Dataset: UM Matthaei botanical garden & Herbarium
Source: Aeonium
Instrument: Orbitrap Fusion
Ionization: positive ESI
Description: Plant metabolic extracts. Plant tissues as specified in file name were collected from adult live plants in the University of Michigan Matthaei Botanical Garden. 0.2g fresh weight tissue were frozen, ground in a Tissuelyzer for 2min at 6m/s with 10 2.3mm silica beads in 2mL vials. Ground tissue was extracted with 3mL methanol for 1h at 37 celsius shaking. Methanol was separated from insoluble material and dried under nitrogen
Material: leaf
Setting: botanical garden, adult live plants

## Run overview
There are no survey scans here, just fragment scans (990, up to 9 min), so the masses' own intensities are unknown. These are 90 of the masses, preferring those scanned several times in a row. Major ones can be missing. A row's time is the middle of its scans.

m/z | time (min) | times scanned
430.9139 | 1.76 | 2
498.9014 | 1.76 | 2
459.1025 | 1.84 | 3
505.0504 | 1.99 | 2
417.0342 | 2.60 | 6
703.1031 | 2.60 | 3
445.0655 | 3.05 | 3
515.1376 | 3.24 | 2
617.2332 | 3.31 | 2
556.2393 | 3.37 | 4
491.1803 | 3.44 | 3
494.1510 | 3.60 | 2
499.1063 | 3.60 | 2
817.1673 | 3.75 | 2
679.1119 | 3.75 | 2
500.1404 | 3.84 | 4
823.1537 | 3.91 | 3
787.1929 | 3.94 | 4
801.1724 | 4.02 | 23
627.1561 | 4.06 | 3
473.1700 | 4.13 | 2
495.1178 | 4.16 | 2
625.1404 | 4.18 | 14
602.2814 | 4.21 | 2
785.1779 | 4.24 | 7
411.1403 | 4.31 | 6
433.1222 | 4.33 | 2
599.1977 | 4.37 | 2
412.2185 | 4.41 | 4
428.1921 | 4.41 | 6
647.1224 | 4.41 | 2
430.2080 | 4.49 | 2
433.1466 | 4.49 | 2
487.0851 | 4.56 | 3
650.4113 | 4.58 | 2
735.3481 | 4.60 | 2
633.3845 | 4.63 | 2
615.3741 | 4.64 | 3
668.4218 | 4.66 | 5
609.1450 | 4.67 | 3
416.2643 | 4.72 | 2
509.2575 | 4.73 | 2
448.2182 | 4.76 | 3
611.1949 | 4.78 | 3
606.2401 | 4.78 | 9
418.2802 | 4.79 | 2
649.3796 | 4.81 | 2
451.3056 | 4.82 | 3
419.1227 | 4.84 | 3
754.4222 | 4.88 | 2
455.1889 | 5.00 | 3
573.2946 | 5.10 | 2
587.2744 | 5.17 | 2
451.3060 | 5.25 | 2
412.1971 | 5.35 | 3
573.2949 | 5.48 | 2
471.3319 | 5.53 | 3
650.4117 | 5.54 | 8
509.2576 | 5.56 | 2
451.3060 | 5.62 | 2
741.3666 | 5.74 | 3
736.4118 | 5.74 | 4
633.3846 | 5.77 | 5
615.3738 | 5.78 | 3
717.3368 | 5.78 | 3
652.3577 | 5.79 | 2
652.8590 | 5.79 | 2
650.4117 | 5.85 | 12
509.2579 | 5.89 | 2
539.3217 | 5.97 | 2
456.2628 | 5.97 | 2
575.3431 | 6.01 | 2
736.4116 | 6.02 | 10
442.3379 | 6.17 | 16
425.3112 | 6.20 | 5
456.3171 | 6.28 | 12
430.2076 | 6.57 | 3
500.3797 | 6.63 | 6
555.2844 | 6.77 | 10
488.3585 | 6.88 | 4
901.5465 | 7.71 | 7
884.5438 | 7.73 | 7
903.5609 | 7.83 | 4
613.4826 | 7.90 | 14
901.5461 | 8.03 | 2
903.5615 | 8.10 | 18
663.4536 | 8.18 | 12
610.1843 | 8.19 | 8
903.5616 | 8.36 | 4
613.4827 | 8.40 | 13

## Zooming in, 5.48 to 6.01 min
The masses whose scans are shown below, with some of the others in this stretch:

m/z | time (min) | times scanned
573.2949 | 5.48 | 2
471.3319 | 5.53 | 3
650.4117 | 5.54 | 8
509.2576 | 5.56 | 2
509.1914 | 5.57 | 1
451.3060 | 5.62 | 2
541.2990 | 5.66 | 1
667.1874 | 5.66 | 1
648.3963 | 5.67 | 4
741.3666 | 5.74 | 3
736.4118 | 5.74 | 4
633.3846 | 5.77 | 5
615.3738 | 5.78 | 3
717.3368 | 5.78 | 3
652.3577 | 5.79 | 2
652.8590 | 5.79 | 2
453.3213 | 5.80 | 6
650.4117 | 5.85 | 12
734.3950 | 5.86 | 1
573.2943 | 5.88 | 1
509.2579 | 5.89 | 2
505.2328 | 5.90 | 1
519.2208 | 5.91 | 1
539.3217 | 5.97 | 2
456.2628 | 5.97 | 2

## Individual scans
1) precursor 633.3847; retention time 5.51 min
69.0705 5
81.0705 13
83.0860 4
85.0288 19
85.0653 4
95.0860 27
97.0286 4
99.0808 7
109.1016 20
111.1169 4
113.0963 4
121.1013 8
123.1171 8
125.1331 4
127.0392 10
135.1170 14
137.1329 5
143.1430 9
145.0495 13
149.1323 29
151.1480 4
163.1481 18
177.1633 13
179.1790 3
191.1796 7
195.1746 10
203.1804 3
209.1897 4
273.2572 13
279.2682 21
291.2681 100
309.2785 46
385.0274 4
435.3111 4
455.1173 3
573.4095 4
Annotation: C32H57O12+; most likely C32H56O12 as [M+H]+. No structure assigned. Likely class: Prenol lipids.
Assigned peaks: m/z 69.0705 C5H9+; m/z 81.0705 C6H9+; m/z 83.0860 C6H11+; m/z 85.0288 C4H5O2+; m/z 85.0653 C5H9O+; m/z 95.0860 C7H11+; m/z 99.0808 C6H11O+; m/z 109.1016 C8H13+; m/z 121.1013 C9H13+; m/z 123.1171 C9H15+; m/z 127.0392 C6H7O3+; m/z 135.1170 C10H15+; m/z 137.1329 C10H17+; m/z 143.1430 C9H19O+; m/z 145.0495 C6H9O4+; m/z 149.1323 C11H17+; m/z 163.1481 C12H19+; m/z 177.1633 C13H21+; m/z 191.1796 C14H23+; m/z 195.1746 C13H23O+; m/z 209.1897 C14H25O+; m/z 273.2572 C20H33+; m/z 279.2682 C19H35O+; m/z 291.2681 C20H35O+; m/z 309.2785 C20H37O2+

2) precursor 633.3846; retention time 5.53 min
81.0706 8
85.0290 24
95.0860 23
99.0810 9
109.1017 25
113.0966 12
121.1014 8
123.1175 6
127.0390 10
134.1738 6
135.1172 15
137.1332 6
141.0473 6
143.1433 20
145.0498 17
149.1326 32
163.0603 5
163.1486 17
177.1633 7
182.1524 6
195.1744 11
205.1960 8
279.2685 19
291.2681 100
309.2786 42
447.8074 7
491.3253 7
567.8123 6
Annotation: C32H57O12+; most likely C32H56O12 as [M+H]+. No structure assigned. Likely class: Prenol lipids.
Assigned peaks: m/z 81.0706 C6H9+; m/z 85.0290 C4H5O2+; m/z 95.0860 C7H11+; m/z 99.0810 C6H11O+; m/z 109.1017 C8H13+; m/z 113.0966 C7H13O+; m/z 121.1014 C9H13+; m/z 123.1175 C9H15+; m/z 127.0390 C6H7O3+; m/z 135.1172 C10H15+; m/z 137.1332 C10H17+; m/z 143.1433 C9H19O+; m/z 145.0498 C6H9O4+; m/z 149.1326 C11H17+; m/z 163.0603 C6H11O5+; m/z 163.1486 C12H19+; m/z 177.1633 C13H21+; m/z 195.1744 C13H23O+; m/z 205.1960 C15H25+; m/z 279.2685 C19H35O+; m/z 291.2681 C20H35O+; m/z 309.2786 C20H37O2+

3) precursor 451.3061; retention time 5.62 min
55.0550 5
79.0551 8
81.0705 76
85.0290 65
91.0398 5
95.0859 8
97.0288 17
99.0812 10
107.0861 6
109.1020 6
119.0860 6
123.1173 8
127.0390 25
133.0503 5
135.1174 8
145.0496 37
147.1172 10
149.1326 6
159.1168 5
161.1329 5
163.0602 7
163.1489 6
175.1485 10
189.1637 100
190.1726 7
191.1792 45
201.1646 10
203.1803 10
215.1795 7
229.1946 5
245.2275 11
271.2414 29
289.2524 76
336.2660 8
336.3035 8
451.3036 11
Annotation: The ion is C26H43O6+.
Assigned peaks: m/z 55.0550 C4H7+; m/z 79.0551 C6H7+; m/z 81.0705 C6H9+; m/z 85.0290 C4H5O2+; m/z 91.0398 C3H7O3+; m/z 95.0859 C7H11+; m/z 97.0288 C5H5O2+; m/z 99.0812 C6H11O+; m/z 107.0861 C8H11+; m/z 109.1020 C8H13+; m/z 119.0860 C9H11+; m/z 123.1173 C9H15+; m/z 127.0390 C6H7O3+; m/z 133.0503 C5H9O4+; m/z 135.1174 C10H15+; m/z 145.0496 C6H9O4+; m/z 147.1172 C11H15+; m/z 149.1326 C11H17+; m/z 159.1168 C12H15+; m/z 161.1329 C12H17+; m/z 163.0602 C6H11O5+; m/z 163.1489 C12H19+; m/z 175.1485 C13H19+; m/z 189.1637 C14H21+; m/z 191.1792 C14H23+; m/z 201.1646 C15H21+; m/z 203.1803 C15H23+; m/z 215.1795 C16H23+; m/z 229.1946 C17H25+; m/z 245.2275 C18H29+; m/z 271.2414 C20H31+; m/z 289.2524 C20H33O+; m/z 451.3036 C26H43O6+ (precursor)

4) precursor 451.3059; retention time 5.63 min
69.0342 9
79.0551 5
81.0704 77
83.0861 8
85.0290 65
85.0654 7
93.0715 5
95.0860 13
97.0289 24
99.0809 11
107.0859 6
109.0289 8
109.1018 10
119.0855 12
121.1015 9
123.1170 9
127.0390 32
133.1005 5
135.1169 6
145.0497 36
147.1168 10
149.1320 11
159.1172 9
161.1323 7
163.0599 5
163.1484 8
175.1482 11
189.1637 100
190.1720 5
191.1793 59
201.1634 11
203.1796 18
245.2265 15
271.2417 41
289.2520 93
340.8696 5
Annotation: The ion is C26H43O6+.
Assigned peaks: m/z 69.0342 C4H5O+; m/z 79.0551 C6H7+; m/z 81.0704 C6H9+; m/z 83.0861 C6H11+; m/z 85.0290 C4H5O2+; m/z 85.0654 C5H9O+; m/z 95.0860 C7H11+; m/z 97.0289 C5H5O2+; m/z 99.0809 C6H11O+; m/z 107.0859 C8H11+; m/z 109.0289 C6H5O2+; m/z 109.1018 C8H13+; m/z 119.0855 C9H11+; m/z 121.1015 C9H13+; m/z 123.1170 C9H15+; m/z 127.0390 C6H7O3+; m/z 133.1005 C10H13+; m/z 135.1169 C10H15+; m/z 145.0497 C6H9O4+; m/z 147.1168 C11H15+; m/z 149.1320 C11H17+; m/z 159.1172 C12H15+; m/z 161.1323 C12H17+; m/z 163.0599 C6H11O5+; m/z 163.1484 C12H19+; m/z 175.1482 C13H19+; m/z 189.1637 C14H21+; m/z 191.1793 C14H23+; m/z 201.1634 C15H21+; m/z 203.1796 C15H23+; m/z 245.2265 C18H29+; m/z 271.2417 C20H31+; m/z 289.2520 C20H33O+

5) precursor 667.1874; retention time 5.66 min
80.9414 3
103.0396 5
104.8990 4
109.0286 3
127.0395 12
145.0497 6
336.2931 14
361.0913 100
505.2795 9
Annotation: C30H35O17+; most likely C30H34O17 as [M+H]+. No structure assigned.
Candidates for C30H34O17 [M+H]+, with the chance of each: 0.06 COc1cc(-c2cc(=O)c3c(O)c(OC)c(OC(=O)CC(C)(O)CC(=O)O)c(OC)c3o2)ccc1OC1OC(CO)C(O)C(O)C1O; 0.05 COc1cc(-c2cc(=O)c3c(O)c(OC)c(OC4OC(COC(=O)CC(C)(O)CC(=O)O)C(O)C(O)C4O)c(OC)c3o2)ccc1O; 0.05 Sudachiin B, COc1cc(-c2cc(=O)c3c(O)c(OC)c(O)c(OC)c3o2)ccc1OC1OC(COC(=O)CC(C)(O)COC=O)C(O)C(O)C1O; 0.84 something else
Assigned peaks: m/z 103.0396 C4H7O3+; m/z 127.0395 C6H7O3+; m/z 145.0497 C6H9O4+; m/z 361.0913 C18H17O8+

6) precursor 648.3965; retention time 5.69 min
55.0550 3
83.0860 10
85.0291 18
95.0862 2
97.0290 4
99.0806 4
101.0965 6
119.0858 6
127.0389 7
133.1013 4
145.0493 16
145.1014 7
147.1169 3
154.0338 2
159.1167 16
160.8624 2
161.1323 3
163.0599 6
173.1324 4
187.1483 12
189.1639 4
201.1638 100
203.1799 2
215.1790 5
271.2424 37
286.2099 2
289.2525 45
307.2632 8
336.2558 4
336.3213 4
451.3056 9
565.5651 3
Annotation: C32H58NO12+; most likely C32H54O12 as [M+NH4]+. No structure assigned. Likely class: Prenol lipids.
Assigned peaks: m/z 83.0860 C6H11+; m/z 85.0291 C4H5O2+; m/z 101.0965 C6H13O+; m/z 119.0858 C9H11+; m/z 127.0389 C6H7O3+; m/z 133.1013 C10H13+; m/z 145.0493 C6H9O4+; m/z 145.1014 C11H13+; m/z 159.1167 C12H15+; m/z 163.0599 C6H11O5+; m/z 173.1324 C13H17+; m/z 187.1483 C14H19+; m/z 189.1639 C14H21+; m/z 201.1638 C15H21+; m/z 215.1790 C16H23+; m/z 271.2424 C20H31+; m/z 289.2525 C20H33O+; m/z 307.2632 C20H35O2+; m/z 451.3056 C26H43O6+

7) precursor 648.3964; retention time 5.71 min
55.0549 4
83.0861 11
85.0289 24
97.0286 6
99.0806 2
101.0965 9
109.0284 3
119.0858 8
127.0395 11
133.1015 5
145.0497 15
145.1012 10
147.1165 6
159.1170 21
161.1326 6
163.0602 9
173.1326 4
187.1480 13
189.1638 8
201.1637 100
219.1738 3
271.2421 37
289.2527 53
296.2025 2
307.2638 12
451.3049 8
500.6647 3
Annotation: C32H58NO12+; most likely C32H54O12 as [M+NH4]+. No structure assigned. Likely class: Prenol lipids.
Assigned peaks: m/z 55.0549 C4H7+; m/z 83.0861 C6H11+; m/z 85.0289 C4H5O2+; m/z 97.0286 C5H5O2+; m/z 101.0965 C6H13O+; m/z 119.0858 C9H11+; m/z 127.0395 C6H7O3+; m/z 133.1015 C10H13+; m/z 145.0497 C6H9O4+; m/z 145.1012 C11H13+; m/z 147.1165 C11H15+; m/z 159.1170 C12H15+; m/z 161.1326 C12H17+; m/z 163.0602 C6H11O5+; m/z 187.1480 C14H19+; m/z 189.1638 C14H21+; m/z 201.1637 C15H21+; m/z 271.2421 C20H31+; m/z 289.2527 C20H33O+; m/z 307.2638 C20H35O2+; m/z 451.3049 C26H43O6+

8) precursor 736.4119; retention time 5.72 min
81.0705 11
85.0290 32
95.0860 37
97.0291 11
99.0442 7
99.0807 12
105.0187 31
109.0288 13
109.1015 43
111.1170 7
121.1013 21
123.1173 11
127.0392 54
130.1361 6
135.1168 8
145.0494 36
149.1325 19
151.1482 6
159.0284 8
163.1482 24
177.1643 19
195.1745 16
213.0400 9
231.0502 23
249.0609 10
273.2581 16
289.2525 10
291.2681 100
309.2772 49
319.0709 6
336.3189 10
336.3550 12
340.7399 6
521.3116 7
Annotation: C35H62NO15+; most likely C35H58O15 as [M+NH4]+. No structure assigned. Likely class: Prenol lipids.
Assigned peaks: m/z 81.0705 C6H9+; m/z 85.0290 C4H5O2+; m/z 95.0860 C7H11+; m/z 97.0291 C5H5O2+; m/z 99.0442 C5H7O2+; m/z 99.0807 C6H11O+; m/z 105.0187 C3H5O4+; m/z 109.0288 C6H5O2+; m/z 109.1015 C8H13+; m/z 111.1170 C8H15+; m/z 121.1013 C9H13+; m/z 123.1173 C9H15+; m/z 127.0392 C6H7O3+; m/z 135.1168 C10H15+; m/z 145.0494 C6H9O4+; m/z 149.1325 C11H17+; m/z 151.1482 C11H19+; m/z 159.0284 C6H7O5+; m/z 163.1482 C12H19+; m/z 177.1643 C13H21+; m/z 195.1745 C13H23O+; m/z 213.0400 C9H9O6+; m/z 231.0502 C9H11O7+; m/z 249.0609 C9H13O8+; m/z 273.2581 C20H33+; m/z 289.2525 C20H33O+; m/z 291.2681 C20H35O+

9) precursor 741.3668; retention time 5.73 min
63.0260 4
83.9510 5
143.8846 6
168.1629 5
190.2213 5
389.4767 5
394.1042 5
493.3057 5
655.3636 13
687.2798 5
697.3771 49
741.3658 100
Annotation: Appears at about the same time as scan 8, and the two masses fit one molecule, C35H58O15, as [M+NH4]+ there and [M+Na]+ here. So this ion is probably C35H58NaO15+.
Assigned peaks: m/z 655.3636 C32H56NaO12+; m/z 697.3771 C34H58NaO13+; m/z 741.3658 C35H58NaO15+ (precursor)

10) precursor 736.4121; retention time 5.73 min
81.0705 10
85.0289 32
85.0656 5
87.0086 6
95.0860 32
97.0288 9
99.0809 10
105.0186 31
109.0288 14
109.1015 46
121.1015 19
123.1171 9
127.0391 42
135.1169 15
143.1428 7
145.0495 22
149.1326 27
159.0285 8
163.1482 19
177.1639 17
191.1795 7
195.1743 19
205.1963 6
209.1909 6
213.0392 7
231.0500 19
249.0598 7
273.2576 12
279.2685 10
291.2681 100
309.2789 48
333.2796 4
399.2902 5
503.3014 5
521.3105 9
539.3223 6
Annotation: C35H62NO15+; most likely C35H58O15 as [M+NH4]+. No structure assigned. Likely class: Prenol lipids.
Assigned peaks: m/z 81.0705 C6H9+; m/z 85.0289 C4H5O2+; m/z 85.0656 C5H9O+; m/z 87.0086 C3H3O3+; m/z 95.0860 C7H11+; m/z 97.0288 C5H5O2+; m/z 99.0809 C6H11O+; m/z 105.0186 C3H5O4+; m/z 109.0288 C6H5O2+; m/z 109.1015 C8H13+; m/z 121.1015 C9H13+; m/z 123.1171 C9H15+; m/z 127.0391 C6H7O3+; m/z 135.1169 C10H15+; m/z 143.1428 C9H19O+; m/z 145.0495 C6H9O4+; m/z 149.1326 C11H17+; m/z 159.0285 C6H7O5+; m/z 163.1482 C12H19+; m/z 177.1639 C13H21+; m/z 191.1795 C14H23+; m/z 195.1743 C13H23O+; m/z 205.1963 C15H25+; m/z 209.1909 C14H25O+; m/z 213.0392 C9H9O6+; m/z 231.0500 C9H11O7+; m/z 249.0598 C9H13O8+; m/z 273.2576 C20H33+; m/z 279.2685 C19H35O+; m/z 291.2681 C20H35O+; m/z 309.2789 C20H37O2+; m/z 333.2796 C22H37O2+; m/z 399.2902 C26H39O3+; m/z 539.3223 C29H47O9+

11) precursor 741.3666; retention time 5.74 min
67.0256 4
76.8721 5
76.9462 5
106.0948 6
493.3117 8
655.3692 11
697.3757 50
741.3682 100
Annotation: Comes out with scan 8, and together they fit one molecule, C35H58O15, as [M+NH4]+ there and [M+Na]+ here. That would make the ion C35H58NaO15+.
Assigned peaks: m/z 493.3117 C26H46NaO7+; m/z 697.3757 C34H58NaO13+; m/z 741.3682 C35H58NaO15+ (precursor)

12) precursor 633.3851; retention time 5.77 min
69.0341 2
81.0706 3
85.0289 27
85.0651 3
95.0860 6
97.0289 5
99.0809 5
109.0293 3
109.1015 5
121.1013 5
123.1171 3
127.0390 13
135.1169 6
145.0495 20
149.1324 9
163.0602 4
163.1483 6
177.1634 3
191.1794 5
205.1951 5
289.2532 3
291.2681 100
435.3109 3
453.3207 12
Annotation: C32H57O12+; most likely C32H56O12 as [M+H]+. No structure assigned. Likely class: Prenol lipids.
Assigned peaks: m/z 85.0289 C4H5O2+; m/z 95.0860 C7H11+; m/z 97.0289 C5H5O2+; m/z 99.0809 C6H11O+; m/z 109.1015 C8H13+; m/z 121.1013 C9H13+; m/z 127.0390 C6H7O3+; m/z 135.1169 C10H15+; m/z 145.0495 C6H9O4+; m/z 149.1324 C11H17+; m/z 163.1483 C12H19+; m/z 191.1794 C14H23+; m/z 205.1951 C15H25+; m/z 291.2681 C20H35O+; m/z 453.3207 C26H45O6+

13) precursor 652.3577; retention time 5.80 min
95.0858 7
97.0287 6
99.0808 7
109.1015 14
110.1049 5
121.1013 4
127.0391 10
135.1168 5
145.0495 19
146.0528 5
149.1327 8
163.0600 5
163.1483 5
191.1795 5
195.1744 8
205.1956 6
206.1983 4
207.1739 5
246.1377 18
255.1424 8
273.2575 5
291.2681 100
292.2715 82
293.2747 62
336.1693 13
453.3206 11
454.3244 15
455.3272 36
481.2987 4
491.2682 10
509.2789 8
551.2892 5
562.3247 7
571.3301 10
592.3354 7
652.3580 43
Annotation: Low-mass fragments fit 163.1483 C12H19+, 149.1327 C11H17+, 135.1168 C10H15+, 127.0391 C6H7O3+, 109.1015 C8H13+, 99.0808 C6H11O+, 97.0287 C5H5O2+, 95.0858 C7H11+. No formula scored well. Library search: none.

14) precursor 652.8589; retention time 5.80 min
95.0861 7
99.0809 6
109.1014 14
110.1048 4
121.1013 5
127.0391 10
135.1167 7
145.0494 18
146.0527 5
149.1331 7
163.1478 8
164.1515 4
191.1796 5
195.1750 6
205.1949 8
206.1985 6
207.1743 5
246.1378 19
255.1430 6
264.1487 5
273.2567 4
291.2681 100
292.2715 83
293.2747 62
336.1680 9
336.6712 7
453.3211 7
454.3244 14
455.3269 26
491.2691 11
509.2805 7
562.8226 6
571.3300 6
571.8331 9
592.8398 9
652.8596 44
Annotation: Low-mass fragments fit 163.1478 C12H19+, 149.1331 C11H17+, 135.1167 C10H15+, 127.0391 C6H7O3+, 109.1014 C8H13+, 99.0809 C6H11O+, 95.0861 C7H11+. No formula scored well. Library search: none.

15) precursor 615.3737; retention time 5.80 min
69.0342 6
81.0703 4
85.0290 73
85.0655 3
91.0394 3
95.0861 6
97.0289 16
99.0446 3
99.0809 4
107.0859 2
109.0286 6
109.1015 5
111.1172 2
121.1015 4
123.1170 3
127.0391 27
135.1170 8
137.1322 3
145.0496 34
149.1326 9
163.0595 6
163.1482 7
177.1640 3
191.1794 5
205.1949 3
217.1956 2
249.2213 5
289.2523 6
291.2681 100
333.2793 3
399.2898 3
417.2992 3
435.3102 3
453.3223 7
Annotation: This mass peaks at the same time as that of scan 1, and the two masses fit one molecule, C32H56O12, as [M+H]+ there and [M+H-H2O]+ here. The ion is then C32H55O11+.
Assigned peaks: m/z 69.0342 C4H5O+; m/z 85.0290 C4H5O2+; m/z 95.0861 C7H11+; m/z 97.0289 C5H5O2+; m/z 99.0809 C6H11O+; m/z 109.0286 C6H5O2+; m/z 109.1015 C8H13+; m/z 121.1015 C9H13+; m/z 127.0391 C6H7O3+; m/z 135.1170 C10H15+; m/z 145.0496 C6H9O4+; m/z 149.1326 C11H17+; m/z 163.0595 C6H11O5+; m/z 163.1482 C12H19+; m/z 191.1794 C14H23+; m/z 249.2213 C17H29O+; m/z 289.2523 C20H33O+; m/z 291.2681 C20H35O+; m/z 453.3223 C26H45O6+

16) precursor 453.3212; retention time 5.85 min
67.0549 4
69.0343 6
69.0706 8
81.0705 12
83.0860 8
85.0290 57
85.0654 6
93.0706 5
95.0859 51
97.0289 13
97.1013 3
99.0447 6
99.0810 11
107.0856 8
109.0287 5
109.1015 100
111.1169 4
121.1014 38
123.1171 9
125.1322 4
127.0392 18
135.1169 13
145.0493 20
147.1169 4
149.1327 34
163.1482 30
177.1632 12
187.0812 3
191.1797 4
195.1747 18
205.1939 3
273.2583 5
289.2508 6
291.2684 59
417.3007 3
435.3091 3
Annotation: Ion formula probably C26H45O6+.
Assigned peaks: m/z 69.0343 C4H5O+; m/z 69.0706 C5H9+; m/z 81.0705 C6H9+; m/z 83.0860 C6H11+; m/z 85.0290 C4H5O2+; m/z 85.0654 C5H9O+; m/z 93.0706 C7H9+; m/z 95.0859 C7H11+; m/z 97.0289 C5H5O2+; m/z 99.0447 C5H7O2+; m/z 99.0810 C6H11O+; m/z 107.0856 C8H11+; m/z 109.0287 C6H5O2+; m/z 109.1015 C8H13+; m/z 111.1169 C8H15+; m/z 121.1014 C9H13+; m/z 123.1171 C9H15+; m/z 127.0392 C6H7O3+; m/z 135.1169 C10H15+; m/z 145.0493 C6H9O4+; m/z 149.1327 C11H17+; m/z 163.1482 C12H19+; m/z 177.1632 C13H21+; m/z 191.1797 C14H23+; m/z 195.1747 C13H23O+; m/z 273.2583 C20H33+; m/z 291.2684 C20H35O+

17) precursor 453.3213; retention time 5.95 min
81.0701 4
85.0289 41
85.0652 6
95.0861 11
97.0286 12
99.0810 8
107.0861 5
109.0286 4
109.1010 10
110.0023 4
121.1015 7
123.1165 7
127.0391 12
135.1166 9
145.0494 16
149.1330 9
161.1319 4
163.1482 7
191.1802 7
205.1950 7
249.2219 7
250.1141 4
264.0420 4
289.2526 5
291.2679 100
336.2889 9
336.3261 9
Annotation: Ion formula probably C26H45O6+.
Assigned peaks: m/z 85.0289 C4H5O2+; m/z 85.0652 C5H9O+; m/z 95.0861 C7H11+; m/z 97.0286 C5H5O2+; m/z 99.0810 C6H11O+; m/z 107.0861 C8H11+; m/z 109.0286 C6H5O2+; m/z 109.1010 C8H13+; m/z 121.1015 C9H13+; m/z 123.1165 C9H15+; m/z 127.0391 C6H7O3+; m/z 135.1166 C10H15+; m/z 145.0494 C6H9O4+; m/z 149.1330 C11H17+; m/z 161.1319 C12H17+; m/z 163.1482 C12H19+; m/z 191.1802 C14H23+; m/z 205.1950 C15H25+; m/z 249.2219 C17H29O+; m/z 289.2526 C20H33O+; m/z 291.2679 C20H35O+

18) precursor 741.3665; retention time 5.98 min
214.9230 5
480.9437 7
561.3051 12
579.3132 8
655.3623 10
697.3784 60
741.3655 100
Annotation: This mass peaks at the same time as that of scan 8, and the two masses fit one molecule, C35H58O15, as [M+NH4]+ there and [M+Na]+ here. That would make the ion C35H58NaO15+.
Assigned peaks: m/z 561.3051 C29H46NaO9+; m/z 579.3132 C29H48NaO10+; m/z 697.3784 C34H58NaO13+; m/z 741.3655 C35H58NaO15+ (precursor)

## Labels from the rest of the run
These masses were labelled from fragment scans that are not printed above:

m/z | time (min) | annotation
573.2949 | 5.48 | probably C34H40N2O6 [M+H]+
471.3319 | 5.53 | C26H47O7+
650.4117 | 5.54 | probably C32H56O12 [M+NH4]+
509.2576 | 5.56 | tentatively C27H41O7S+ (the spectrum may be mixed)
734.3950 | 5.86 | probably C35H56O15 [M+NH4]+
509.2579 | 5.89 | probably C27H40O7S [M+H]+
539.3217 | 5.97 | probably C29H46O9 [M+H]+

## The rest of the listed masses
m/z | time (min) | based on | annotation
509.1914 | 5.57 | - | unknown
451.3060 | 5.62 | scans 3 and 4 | C26H43O6+
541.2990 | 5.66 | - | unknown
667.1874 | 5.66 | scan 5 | probably C30H34O17 [M+H]+
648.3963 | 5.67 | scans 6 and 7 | probably C32H54O12 [M+NH4]+
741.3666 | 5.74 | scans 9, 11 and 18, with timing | probably [M+Na]+ of the molecule that gives 736.4118 (C35H58O15)
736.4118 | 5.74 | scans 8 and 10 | probably C35H58O15 [M+NH4]+
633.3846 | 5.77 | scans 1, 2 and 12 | probably C32H56O12 [M+H]+
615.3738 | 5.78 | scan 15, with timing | probably [M+H-H2O]+ of the molecule that gives 633.3846 (C32H56O12)
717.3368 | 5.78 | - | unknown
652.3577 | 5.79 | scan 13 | unknown
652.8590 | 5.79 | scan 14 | unknown
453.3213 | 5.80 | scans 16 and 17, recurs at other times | tentatively C26H45O6+ (perhaps background, or a peak's tail)
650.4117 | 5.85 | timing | probably [M+NH4]+ of the molecule that gives 633.3846 (C32H56O12)
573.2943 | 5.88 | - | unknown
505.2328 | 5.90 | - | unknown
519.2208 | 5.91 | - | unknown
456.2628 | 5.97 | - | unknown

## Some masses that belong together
- At 5.74 min, 2 masses probably come from one molecule, C35H58O15: 736.4118 [M+NH4]+ and 741.3666 [M+Na]+.
- At 5.77 min, 3 masses probably come from one molecule, C32H56O12: 633.3846 [M+H]+, 650.4117 [M+NH4]+ and 615.3738 [M+H-H2O]+.